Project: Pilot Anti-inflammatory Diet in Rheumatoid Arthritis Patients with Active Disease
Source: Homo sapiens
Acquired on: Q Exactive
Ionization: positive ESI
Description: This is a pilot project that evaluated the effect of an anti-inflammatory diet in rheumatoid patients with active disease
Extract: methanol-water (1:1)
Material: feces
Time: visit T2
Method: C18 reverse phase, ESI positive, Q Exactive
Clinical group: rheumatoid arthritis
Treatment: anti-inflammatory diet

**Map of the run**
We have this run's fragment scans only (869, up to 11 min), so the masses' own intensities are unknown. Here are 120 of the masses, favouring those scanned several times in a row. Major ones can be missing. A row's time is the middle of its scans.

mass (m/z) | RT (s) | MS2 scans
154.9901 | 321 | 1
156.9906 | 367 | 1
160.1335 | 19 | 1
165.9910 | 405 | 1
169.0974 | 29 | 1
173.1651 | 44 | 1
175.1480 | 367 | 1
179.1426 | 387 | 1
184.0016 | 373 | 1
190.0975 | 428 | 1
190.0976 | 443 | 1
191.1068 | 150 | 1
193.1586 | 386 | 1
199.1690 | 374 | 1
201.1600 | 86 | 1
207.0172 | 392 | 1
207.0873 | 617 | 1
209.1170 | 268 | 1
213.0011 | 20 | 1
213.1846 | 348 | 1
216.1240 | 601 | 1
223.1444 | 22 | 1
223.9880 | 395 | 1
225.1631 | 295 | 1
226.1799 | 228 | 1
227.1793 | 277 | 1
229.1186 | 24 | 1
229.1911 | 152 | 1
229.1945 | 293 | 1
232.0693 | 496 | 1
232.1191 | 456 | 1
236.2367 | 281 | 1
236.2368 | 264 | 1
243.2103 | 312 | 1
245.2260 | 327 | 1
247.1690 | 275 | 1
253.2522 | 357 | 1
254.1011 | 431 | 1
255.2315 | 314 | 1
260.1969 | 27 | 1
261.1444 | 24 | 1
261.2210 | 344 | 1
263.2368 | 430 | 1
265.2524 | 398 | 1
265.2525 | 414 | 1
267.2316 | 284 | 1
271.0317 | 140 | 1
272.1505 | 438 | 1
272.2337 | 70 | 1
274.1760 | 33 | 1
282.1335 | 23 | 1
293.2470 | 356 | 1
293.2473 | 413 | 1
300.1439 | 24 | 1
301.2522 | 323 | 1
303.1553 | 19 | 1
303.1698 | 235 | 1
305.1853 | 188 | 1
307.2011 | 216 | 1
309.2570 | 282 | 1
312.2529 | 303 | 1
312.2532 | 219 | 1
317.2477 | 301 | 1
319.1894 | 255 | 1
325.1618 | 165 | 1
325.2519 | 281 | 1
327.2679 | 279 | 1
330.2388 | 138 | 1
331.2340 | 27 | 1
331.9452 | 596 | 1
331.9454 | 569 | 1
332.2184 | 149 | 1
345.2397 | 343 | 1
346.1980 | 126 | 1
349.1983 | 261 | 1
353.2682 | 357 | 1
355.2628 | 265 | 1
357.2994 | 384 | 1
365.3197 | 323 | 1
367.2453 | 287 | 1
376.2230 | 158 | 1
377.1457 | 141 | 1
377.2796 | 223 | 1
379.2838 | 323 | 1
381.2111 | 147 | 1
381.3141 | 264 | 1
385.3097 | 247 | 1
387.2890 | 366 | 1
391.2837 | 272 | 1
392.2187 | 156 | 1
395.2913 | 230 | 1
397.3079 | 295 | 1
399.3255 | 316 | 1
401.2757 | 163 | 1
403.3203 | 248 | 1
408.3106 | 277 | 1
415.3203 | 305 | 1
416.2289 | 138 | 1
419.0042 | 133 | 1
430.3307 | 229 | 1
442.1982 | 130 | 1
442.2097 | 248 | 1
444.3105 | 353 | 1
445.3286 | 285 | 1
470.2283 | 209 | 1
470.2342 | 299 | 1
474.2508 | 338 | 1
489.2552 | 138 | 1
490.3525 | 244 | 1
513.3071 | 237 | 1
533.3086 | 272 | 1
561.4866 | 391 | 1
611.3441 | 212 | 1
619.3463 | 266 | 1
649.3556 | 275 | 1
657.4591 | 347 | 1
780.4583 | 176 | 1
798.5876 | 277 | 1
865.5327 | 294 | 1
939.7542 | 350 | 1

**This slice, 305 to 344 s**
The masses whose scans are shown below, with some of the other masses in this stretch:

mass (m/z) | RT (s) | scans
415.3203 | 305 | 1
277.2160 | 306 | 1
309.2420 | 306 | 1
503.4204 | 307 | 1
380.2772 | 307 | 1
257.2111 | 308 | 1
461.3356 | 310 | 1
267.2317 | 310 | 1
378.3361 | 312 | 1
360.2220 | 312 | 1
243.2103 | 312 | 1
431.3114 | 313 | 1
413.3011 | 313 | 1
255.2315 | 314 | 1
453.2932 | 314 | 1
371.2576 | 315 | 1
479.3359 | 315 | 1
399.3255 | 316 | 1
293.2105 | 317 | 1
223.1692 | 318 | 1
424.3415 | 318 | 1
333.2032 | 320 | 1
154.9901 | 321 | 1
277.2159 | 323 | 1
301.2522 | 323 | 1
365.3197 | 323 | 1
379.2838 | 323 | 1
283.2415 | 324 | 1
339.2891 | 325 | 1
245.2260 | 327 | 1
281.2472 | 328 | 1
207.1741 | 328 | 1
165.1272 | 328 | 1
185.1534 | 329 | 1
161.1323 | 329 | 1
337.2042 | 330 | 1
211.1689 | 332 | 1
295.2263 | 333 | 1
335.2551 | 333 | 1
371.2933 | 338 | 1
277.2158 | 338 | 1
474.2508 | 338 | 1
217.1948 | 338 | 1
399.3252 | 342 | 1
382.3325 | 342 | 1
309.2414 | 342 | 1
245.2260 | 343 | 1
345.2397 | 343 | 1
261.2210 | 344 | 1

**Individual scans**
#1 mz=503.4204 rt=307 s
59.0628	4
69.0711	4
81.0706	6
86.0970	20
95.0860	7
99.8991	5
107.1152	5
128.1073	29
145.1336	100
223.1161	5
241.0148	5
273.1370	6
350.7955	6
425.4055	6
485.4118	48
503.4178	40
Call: Ion C31H55N2O3+, likely [M+H]+ of C31H54N2O3; structure open. (p = 0.93). Class: Steroids and steroid derivatives.
Peak formulas, by exact mass: 503.4178 precursor; 485.4118 C31H53N2O2+ (loss of H2O); 145.1336 C7H17N2O+; 128.1073 C7H14NO+; 95.0860 C7H11+; 86.0970 C5H12N+; 81.0706 C6H9+
Candidates for C31H54N2O3 [M+H]+, with the chance of each: CC(=O)NCCCCCNC(=O)CCC(C)C1CCC2C3CCC4CC(O)CCC4(C)C3CCC12C (in silico), p=20%; not listed, p=80%

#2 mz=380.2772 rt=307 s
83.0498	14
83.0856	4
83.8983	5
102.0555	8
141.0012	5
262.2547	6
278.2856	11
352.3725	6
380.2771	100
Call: Best ion formula, uncertain: C20H39NNaO4+. This ion alone may not settle the call. (p = 0.89).
Peak formulas, by exact mass: 380.2771 precursor; 278.2856 C19H36N+ (loss of CH3NaO4); 102.0555 C4H8NO2+; 83.0856 C6H11+; 83.0498 C5H7O+

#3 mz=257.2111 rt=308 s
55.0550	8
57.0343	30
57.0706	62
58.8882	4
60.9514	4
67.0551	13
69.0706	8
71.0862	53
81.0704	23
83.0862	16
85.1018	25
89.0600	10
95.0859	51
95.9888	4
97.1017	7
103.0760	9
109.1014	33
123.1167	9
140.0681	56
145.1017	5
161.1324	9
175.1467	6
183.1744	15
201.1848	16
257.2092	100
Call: [M+H-H2O]+ of MG 12:0, C15H30O4; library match, given at the level the spectrum supports. Compound class: monoacylglycerol.
Peak formulas, by exact mass: 257.2092 precursor; 201.1848 C12H25O2+ (loss of C3H4O); 183.1744 C12H23O+ (loss of C3H6O2); 161.1324 C12H17+; 123.1167 C9H15+ (loss of C6H14O3); 109.1014 C8H13+ (loss of C7H16O3); 103.0760 C5H11O2+ (loss of C10H18O); 97.1017 C7H13+ (loss of C8H16O3); 95.0859 C7H11+ (loss of C8H18O3); 85.1018 C6H13+ (loss of C9H16O3); 83.0862 C6H11+ (loss of C9H18O3); 81.0704 C6H9+ (loss of C9H20O3); 71.0862 C5H11+ (loss of C10H18O3); 69.0706 C5H9+ (loss of C10H20O3); 67.0551 C5H7+ (loss of C10H22O3); 57.0706 C4H9+; 57.0343 C3H5O+; 55.0550 C4H7+

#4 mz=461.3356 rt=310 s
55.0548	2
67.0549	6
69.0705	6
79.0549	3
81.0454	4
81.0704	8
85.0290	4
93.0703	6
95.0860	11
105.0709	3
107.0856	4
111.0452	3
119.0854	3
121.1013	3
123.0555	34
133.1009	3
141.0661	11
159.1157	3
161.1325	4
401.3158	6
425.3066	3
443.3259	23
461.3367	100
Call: The ion is C27H45N2O4+. (p = 0.98).
Peak formulas, by exact mass: 461.3367 precursor; 443.3259 C27H43N2O3+ (loss of H2O); 401.3158 C25H41N2O2+ (loss of C2H4O2); 161.1325 C12H17+; 141.0661 C6H9N2O2+; 133.1009 C10H13+; 123.0555 C6H7N2O+; 121.1013 C9H13+; 119.0854 C9H11+; 111.0452 C6H7O2+; 107.0856 C8H11+; 105.0709 C8H9+; 95.0860 C7H11+; 93.0703 C7H9+; 85.0290 C4H5O2+; 81.0704 C6H9+; 81.0454 C4H5N2+; 79.0549 C6H7+; 69.0705 C5H9+; 67.0549 C5H7+; 55.0548 C4H7+

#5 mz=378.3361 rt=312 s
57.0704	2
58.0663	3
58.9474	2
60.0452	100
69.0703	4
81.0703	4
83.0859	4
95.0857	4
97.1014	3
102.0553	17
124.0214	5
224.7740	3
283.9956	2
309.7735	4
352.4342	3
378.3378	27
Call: The ion is C24H44NO2+. (p = 0.98).
Peak formulas, by exact mass: 378.3378 precursor; 102.0553 C4H8NO2+; 81.0703 C6H9+; 60.0452 C2H6NO+

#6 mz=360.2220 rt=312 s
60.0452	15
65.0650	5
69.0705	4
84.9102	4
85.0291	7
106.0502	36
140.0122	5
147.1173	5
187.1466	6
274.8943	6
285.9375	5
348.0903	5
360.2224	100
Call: By mass alone: 147.1173 C11H15+, 106.0502 C3H8NO3+, 85.0291 C4H5O2+, 69.0705 C5H9+, 60.0452 C2H6NO+. Formula: undetermined. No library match.

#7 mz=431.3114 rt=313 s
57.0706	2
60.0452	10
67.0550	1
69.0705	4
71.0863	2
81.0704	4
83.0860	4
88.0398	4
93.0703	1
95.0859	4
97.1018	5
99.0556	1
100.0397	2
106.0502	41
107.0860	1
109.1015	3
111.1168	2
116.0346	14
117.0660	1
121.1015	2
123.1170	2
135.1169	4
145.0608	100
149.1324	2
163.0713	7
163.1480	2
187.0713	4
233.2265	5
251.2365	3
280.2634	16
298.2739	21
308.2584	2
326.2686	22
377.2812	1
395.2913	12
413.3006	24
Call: Ion C22H43N2O6+, likely [M+H]+ of C22H42N2O6; structure open. (p = 0.99). Class: Carboxylic acids and derivatives.
Peak formulas, by exact mass: 413.3006 C22H41N2O5+ (loss of H2O); 395.2913 C22H39N2O4+ (loss of 2 H2O); 326.2686 C19H36NO3+ (loss of C3H7NO3); 298.2739 C18H36NO2+ (loss of C4H7NO4); 280.2634 C18H34NO+ (loss of C4H9NO5); 233.2265 C17H29+ (loss of C5H14N2O6); 187.0713 C7H11N2O4+; 163.0713 C5H11N2O4+; 145.0608 C5H9N2O3+; 116.0346 C4H6NO3+; 106.0502 C3H8NO3+; 97.1018 C7H13+; 60.0452 C2H6NO+

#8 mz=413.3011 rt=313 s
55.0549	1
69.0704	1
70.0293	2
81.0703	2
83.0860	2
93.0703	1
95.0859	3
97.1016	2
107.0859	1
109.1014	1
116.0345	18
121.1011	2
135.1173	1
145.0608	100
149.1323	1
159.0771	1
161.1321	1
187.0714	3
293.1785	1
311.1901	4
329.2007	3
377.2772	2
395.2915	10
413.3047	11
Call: Comes out with scan 7, and the two masses fit one molecule, C22H42N2O6, as [M+H]+ there and [M+H-H2O]+ here. So this ion is probably C22H41N2O5+.
Peak formulas, by exact mass: 413.3047 precursor; 395.2915 C22H39N2O4+ (loss of H2O); 145.0608 C5H9N2O3+; 116.0345 C4H6NO3+

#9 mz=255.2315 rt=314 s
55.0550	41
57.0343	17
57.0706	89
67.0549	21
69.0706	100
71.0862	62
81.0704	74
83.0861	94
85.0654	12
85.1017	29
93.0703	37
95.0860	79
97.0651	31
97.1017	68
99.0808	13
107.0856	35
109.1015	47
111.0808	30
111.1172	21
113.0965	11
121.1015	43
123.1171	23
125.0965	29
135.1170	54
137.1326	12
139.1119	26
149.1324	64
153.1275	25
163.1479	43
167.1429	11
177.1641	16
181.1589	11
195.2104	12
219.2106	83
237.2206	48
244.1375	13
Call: The ion is C16H31O2+. (p = 1.00). Class: Fatty Acyls.
Peak formulas, by exact mass: 219.2106 C16H27+ (loss of 2 H2O); 195.2104 C14H27+ (loss of C2H4O2); 181.1589 C12H21O+ (loss of C4H10O); 177.1641 C13H21+; 167.1429 C11H19O+ (loss of C5H12O); 153.1275 C10H17O+ (loss of C6H14O); 139.1119 C9H15O+ (loss of C7H16O); 137.1326 C10H17+ (loss of C6H14O2); 135.1170 C10H15+; 125.0965 C8H13O+ (loss of C8H18O); 123.1171 C9H15+ (loss of C7H16O2); 121.1015 C9H13+; 113.0965 C7H13O+ (loss of C9H18O); 111.1172 C8H15+ (loss of C8H16O2); 111.0808 C7H11O+ (loss of C9H20O); 109.1015 C8H13+ (loss of C8H18O2); 107.0856 C8H11+; 99.0808 C6H11O+ (loss of C10H20O); 97.1017 C7H13+ (loss of C9H18O2); 97.0651 C6H9O+ (loss of C10H22O); 95.0860 C7H11+ (loss of C9H20O2); 93.0703 C7H9+; 85.1017 C6H13+ (loss of C10H18O2); 85.0654 C5H9O+ (loss of C11H22O); 83.0861 C6H11+ (loss of C10H20O2); 81.0704 C6H9+ (loss of C10H22O2); 71.0862 C5H11+ (loss of C11H20O2); 69.0706 C5H9+ (loss of C11H22O2); 67.0549 C5H7+ (loss of C11H24O2); 57.0706 C4H9+ (loss of C12H22O2); 57.0343 C3H5O+ (loss of C13H26O); 55.0550 C4H7+

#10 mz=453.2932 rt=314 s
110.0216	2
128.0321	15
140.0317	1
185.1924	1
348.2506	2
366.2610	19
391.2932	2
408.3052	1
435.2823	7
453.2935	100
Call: Comes out with scan 7, and together they fit one molecule, C22H42N2O6, as [M+H]+ there and [M+Na]+ here. That would make the ion C22H42N2NaO6+.
Peak formulas, by exact mass: 453.2935 precursor; 435.2823 C22H40N2NaO5+ (loss of H2O); 391.2932 C21H40N2NaO3+ (loss of CH2O3); 366.2610 C19H37NNaO4+ (loss of C3H5NO2); 348.2506 C19H35NNaO3+ (loss of C3H7NO3); 140.0317 C4H7NNaO3+; 128.0321 C3H7NNaO3+; 110.0216 C3H5NNaO2+
Candidates for C22H42N2O6 [M+Na]+, with the chance of each: N-3-hydroxy-13-methyl-hexadecanoyl glycyl-serine, CC(C)CCCCCCCCCCCC(O)CC(=O)NCC(=O)NC(CO)C(=O)O, p=44%; CCCCCCCCCCCCCCC(O)CC(=O)NCC(=O)NC(CO)C(=O)O (in silico), p=5%; not listed, p=51%

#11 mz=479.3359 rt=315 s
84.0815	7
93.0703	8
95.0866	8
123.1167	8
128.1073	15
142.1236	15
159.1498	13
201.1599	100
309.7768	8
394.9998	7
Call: By mass alone: 159.1498 C8H19N2O+, 142.1236 C8H16NO+, 128.1073 C7H14NO+, 123.1167 C9H15+, 93.0703 C7H9+, 84.0815 C5H10N+. Formula: undetermined. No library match.

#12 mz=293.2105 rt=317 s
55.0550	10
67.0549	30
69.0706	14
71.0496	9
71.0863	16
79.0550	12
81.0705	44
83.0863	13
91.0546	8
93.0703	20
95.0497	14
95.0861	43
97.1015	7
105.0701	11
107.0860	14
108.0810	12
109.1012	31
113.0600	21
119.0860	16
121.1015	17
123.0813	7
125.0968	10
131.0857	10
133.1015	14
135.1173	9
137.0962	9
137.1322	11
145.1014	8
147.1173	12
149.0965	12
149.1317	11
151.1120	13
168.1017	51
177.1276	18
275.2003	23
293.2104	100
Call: The ion is C18H29O3+. (p = 1.00). Class: Fatty Acyls.
Peak formulas, by exact mass: 293.2104 precursor; 275.2003 C18H27O2+ (loss of H2O); 177.1276 C12H17O+ (loss of C6H12O2); 151.1120 C10H15O+ (loss of C8H14O2); 149.0965 C10H13O+ (loss of C8H16O2); 147.1173 C11H15+ (loss of C7H14O3); 145.1014 C11H13+ (loss of C7H16O3); 137.1322 C10H17+ (loss of C8H12O3); 137.0962 C9H13O+ (loss of C9H16O2); 135.1173 C10H15+ (loss of C8H14O3); 133.1015 C10H13+ (loss of C8H16O3); 131.0857 C10H11+ (loss of C8H18O3); 125.0968 C8H13O+ (loss of C10H16O2); 123.0813 C8H11O+ (loss of C10H18O2); 121.1015 C9H13+ (loss of C9H16O3); 119.0860 C9H11+ (loss of C9H18O3); 113.0600 C6H9O2+ (loss of C12H20O); 109.1012 C8H13+ (loss of C10H16O3); 107.0860 C8H11+ (loss of C10H18O3); 105.0701 C8H9+ (loss of C10H20O3); 97.1015 C7H13+ (loss of C11H16O3); 95.0861 C7H11+ (loss of C11H18O3); 95.0497 C6H7O+ (loss of C12H22O2); 93.0703 C7H9+; 91.0546 C7H7+; 83.0863 C6H11+; 81.0705 C6H9+; 79.0550 C6H7+; 71.0863 C5H11+; 71.0496 C4H7O+; 69.0706 C5H9+; 67.0549 C5H7+; 55.0550 C4H7+

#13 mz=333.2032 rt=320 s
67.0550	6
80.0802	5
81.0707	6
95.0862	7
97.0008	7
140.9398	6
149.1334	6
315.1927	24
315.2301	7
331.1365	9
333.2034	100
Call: Best ion formula, uncertain: C18H30NaO4+. (p = 0.72).
Peak formulas, by exact mass: 333.2034 precursor; 315.1927 C18H28NaO3+ (loss of H2O); 149.1334 C11H17+ (loss of C7H13NaO4); 95.0862 C7H11+; 81.0707 C6H9+; 67.0550 C5H7+

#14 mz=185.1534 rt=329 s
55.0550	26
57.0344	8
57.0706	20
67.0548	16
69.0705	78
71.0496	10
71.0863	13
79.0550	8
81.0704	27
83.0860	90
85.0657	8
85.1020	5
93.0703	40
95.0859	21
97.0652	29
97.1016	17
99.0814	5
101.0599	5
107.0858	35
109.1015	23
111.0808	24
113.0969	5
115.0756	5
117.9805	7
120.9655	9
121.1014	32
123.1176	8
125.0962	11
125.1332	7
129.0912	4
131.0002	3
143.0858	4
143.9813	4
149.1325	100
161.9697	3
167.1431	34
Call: [M+H]+ of C11H20O2; probably delta-Undecalactone, CCCCCCC1CCCC(=O)O1 or a near isomer. (p = 0.80).
Peak formulas, by exact mass: 167.1431 C11H19O+ (loss of H2O); 149.1325 C11H17+ (loss of 2 H2O); 129.0912 C7H13O2+ (loss of C4H8); 125.1332 C9H17+ (loss of C2H4O2); 125.0962 C8H13O+ (loss of C3H8O); 123.1176 C9H15+ (loss of C2H6O2); 121.1014 C9H13+; 115.0756 C6H11O2+ (loss of C5H10); 113.0969 C7H13O+ (loss of C4H8O); 111.0808 C7H11O+ (loss of C4H10O); 109.1015 C8H13+ (loss of C3H8O2); 107.0858 C8H11+; 101.0599 C5H9O2+ (loss of C6H12); 99.0814 C6H11O+ (loss of C5H10O); 97.1016 C7H13+ (loss of C4H8O2); 97.0652 C6H9O+ (loss of C5H12O); 95.0859 C7H11+ (loss of C4H10O2); 93.0703 C7H9+; 85.1020 C6H13+ (loss of C5H8O2); 85.0657 C5H9O+ (loss of C6H12O); 83.0860 C6H11+ (loss of C5H10O2); 81.0704 C6H9+ (loss of C5H12O2); 79.0550 C6H7+; 71.0863 C5H11+ (loss of C6H10O2); 71.0496 C4H7O+ (loss of C7H14O); 69.0705 C5H9+ (loss of C6H12O2); 67.0548 C5H7+ (loss of C6H14O2); 57.0706 C4H9+ (loss of C7H12O2); 57.0344 C3H5O+ (loss of C8H16O); 55.0550 C4H7+ (loss of C7H14O2)
Candidates, with the chance of each: delta-Undecalactone, CCCCCCC1CCCC(=O)O1 as [M+H]+, p=23%; 11-hydroxyundecanoic acid, O=C(O)CCCCCCCCCCO as [M+H-H2O]+, p=6%; CCCCCCC1(C)CCC(=O)O1 as [M+H]+, p=4%; not listed, p=67%

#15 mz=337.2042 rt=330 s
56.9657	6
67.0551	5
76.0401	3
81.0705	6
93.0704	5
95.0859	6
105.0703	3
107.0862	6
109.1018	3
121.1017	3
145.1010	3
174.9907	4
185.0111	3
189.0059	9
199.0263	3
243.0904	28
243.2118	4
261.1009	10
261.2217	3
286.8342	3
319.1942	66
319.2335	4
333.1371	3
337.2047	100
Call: Losses from the precursor: H2O to 319.1942. By mass alone: 145.1010 C11H13+, 121.1017 C9H13+, 107.0862 C8H11+, 105.0703 C8H9+, 95.0859 C7H11+, 93.0704 C7H9+, 81.0705 C6H9+, 67.0551 C5H7+. Formula: undetermined. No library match.

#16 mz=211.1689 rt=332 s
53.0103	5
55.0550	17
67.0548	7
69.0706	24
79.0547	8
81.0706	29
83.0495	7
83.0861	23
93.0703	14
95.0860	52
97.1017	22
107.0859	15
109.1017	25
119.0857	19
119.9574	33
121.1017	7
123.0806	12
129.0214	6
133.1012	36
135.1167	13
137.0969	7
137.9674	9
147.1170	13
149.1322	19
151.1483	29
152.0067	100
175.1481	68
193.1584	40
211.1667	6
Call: The ion is C13H23O2+. (p = 0.99).
Peak formulas, by exact mass: 193.1584 C13H21O+ (loss of H2O); 175.1481 C13H19+ (loss of 2 H2O); 151.1483 C11H19+ (loss of C2H4O2); 149.1322 C11H17+ (loss of C2H6O2); 147.1170 C11H15+; 137.0969 C9H13O+ (loss of C4H10O); 135.1167 C10H15+ (loss of C3H8O2); 133.1012 C10H13+; 123.0806 C8H11O+ (loss of C5H12O); 121.1017 C9H13+ (loss of C4H10O2); 109.1017 C8H13+ (loss of C5H10O2); 107.0859 C8H11+ (loss of C5H12O2); 97.1017 C7H13+ (loss of C6H10O2); 95.0860 C7H11+ (loss of C6H12O2); 93.0703 C7H9+ (loss of C6H14O2); 83.0861 C6H11+ (loss of C7H12O2); 83.0495 C5H7O+ (loss of C8H16O); 81.0706 C6H9+ (loss of C7H14O2); 79.0547 C6H7+ (loss of C7H16O2); 69.0706 C5H9+ (loss of C8H14O2); 67.0548 C5H7+ (loss of C8H16O2); 55.0550 C4H7+ (loss of C9H16O2)

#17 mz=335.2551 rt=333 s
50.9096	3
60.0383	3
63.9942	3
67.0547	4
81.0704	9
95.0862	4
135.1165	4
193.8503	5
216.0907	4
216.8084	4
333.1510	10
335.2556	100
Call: The ion is C19H36NaO3+. This ion alone may not settle the call.

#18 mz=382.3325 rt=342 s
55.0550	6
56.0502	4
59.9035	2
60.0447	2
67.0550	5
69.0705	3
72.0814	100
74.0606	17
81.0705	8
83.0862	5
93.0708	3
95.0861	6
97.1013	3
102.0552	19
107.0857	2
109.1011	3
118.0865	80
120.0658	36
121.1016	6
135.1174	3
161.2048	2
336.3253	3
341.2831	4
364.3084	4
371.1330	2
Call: Tentatively the lipid FA 18:1 amide of valine (C23H43NO3, [M+H]+). (p = 0.58).
Peak formulas, by exact mass: 121.1016 C9H13+; 120.0658 C4H10NO3+; 118.0865 C5H12NO2+; 102.0552 C4H8NO2+; 95.0861 C7H11+; 83.0862 C6H11+; 81.0705 C6H9+; 74.0606 C3H8NO+; 72.0814 C4H10N+; 67.0550 C5H7+; 55.0550 C4H7+

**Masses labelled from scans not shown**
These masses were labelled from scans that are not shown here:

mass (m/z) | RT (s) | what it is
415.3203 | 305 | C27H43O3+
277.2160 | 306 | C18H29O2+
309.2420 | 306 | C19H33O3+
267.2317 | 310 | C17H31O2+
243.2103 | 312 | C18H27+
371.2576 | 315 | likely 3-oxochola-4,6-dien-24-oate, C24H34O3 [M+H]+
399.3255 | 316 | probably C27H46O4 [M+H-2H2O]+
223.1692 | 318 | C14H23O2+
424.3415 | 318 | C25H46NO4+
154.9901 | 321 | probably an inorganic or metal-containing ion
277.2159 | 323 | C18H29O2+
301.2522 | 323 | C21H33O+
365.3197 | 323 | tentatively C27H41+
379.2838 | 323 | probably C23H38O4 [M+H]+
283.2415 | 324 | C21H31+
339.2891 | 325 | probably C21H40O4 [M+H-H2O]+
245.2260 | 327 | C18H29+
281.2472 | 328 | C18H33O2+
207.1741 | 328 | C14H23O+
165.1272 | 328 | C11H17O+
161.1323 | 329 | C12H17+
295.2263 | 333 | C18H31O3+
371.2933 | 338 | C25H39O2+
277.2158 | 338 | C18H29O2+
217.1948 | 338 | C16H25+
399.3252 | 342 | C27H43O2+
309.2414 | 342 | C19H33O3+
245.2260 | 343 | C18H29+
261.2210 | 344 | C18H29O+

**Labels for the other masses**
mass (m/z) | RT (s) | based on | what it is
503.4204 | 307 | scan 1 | probably C31H54N2O3 [M+H]+
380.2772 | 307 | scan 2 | tentatively C20H39NNaO4+
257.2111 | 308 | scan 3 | putatively MG 12:0, C15H30O4 [M+H-H2O]+
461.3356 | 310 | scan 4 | C27H45N2O4+
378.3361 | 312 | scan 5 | C24H44NO2+
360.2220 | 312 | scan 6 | no label
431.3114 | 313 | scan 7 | probably C22H42N2O6 [M+H]+
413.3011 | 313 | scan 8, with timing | probably [M+H-H2O]+ of the molecule that gives 431.3114 (C22H42N2O6)
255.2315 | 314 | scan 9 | C16H31O2+
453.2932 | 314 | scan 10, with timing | probably [M+Na]+ of the molecule that gives 431.3114 (C22H42N2O6)
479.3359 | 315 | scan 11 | no label
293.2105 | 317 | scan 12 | C18H29O3+
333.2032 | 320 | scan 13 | tentatively C18H30NaO4+
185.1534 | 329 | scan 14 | likely delta-Undecalactone or an isomer, C11H20O2 [M+H]+
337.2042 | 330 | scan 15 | no label
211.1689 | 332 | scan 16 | C13H23O2+
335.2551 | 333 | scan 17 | probably C19H36NaO3+
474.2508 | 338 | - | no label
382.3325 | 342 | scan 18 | tentatively FA 18:1 amide of valine, C23H43NO3 [M+H]+
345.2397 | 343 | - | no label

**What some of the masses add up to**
- At 313 s, 3 masses probably come from one molecule, C22H42N2O6: 431.3114 [M+H]+, 453.2932 [M+Na]+ and 413.3011 [M+H-H2O]+.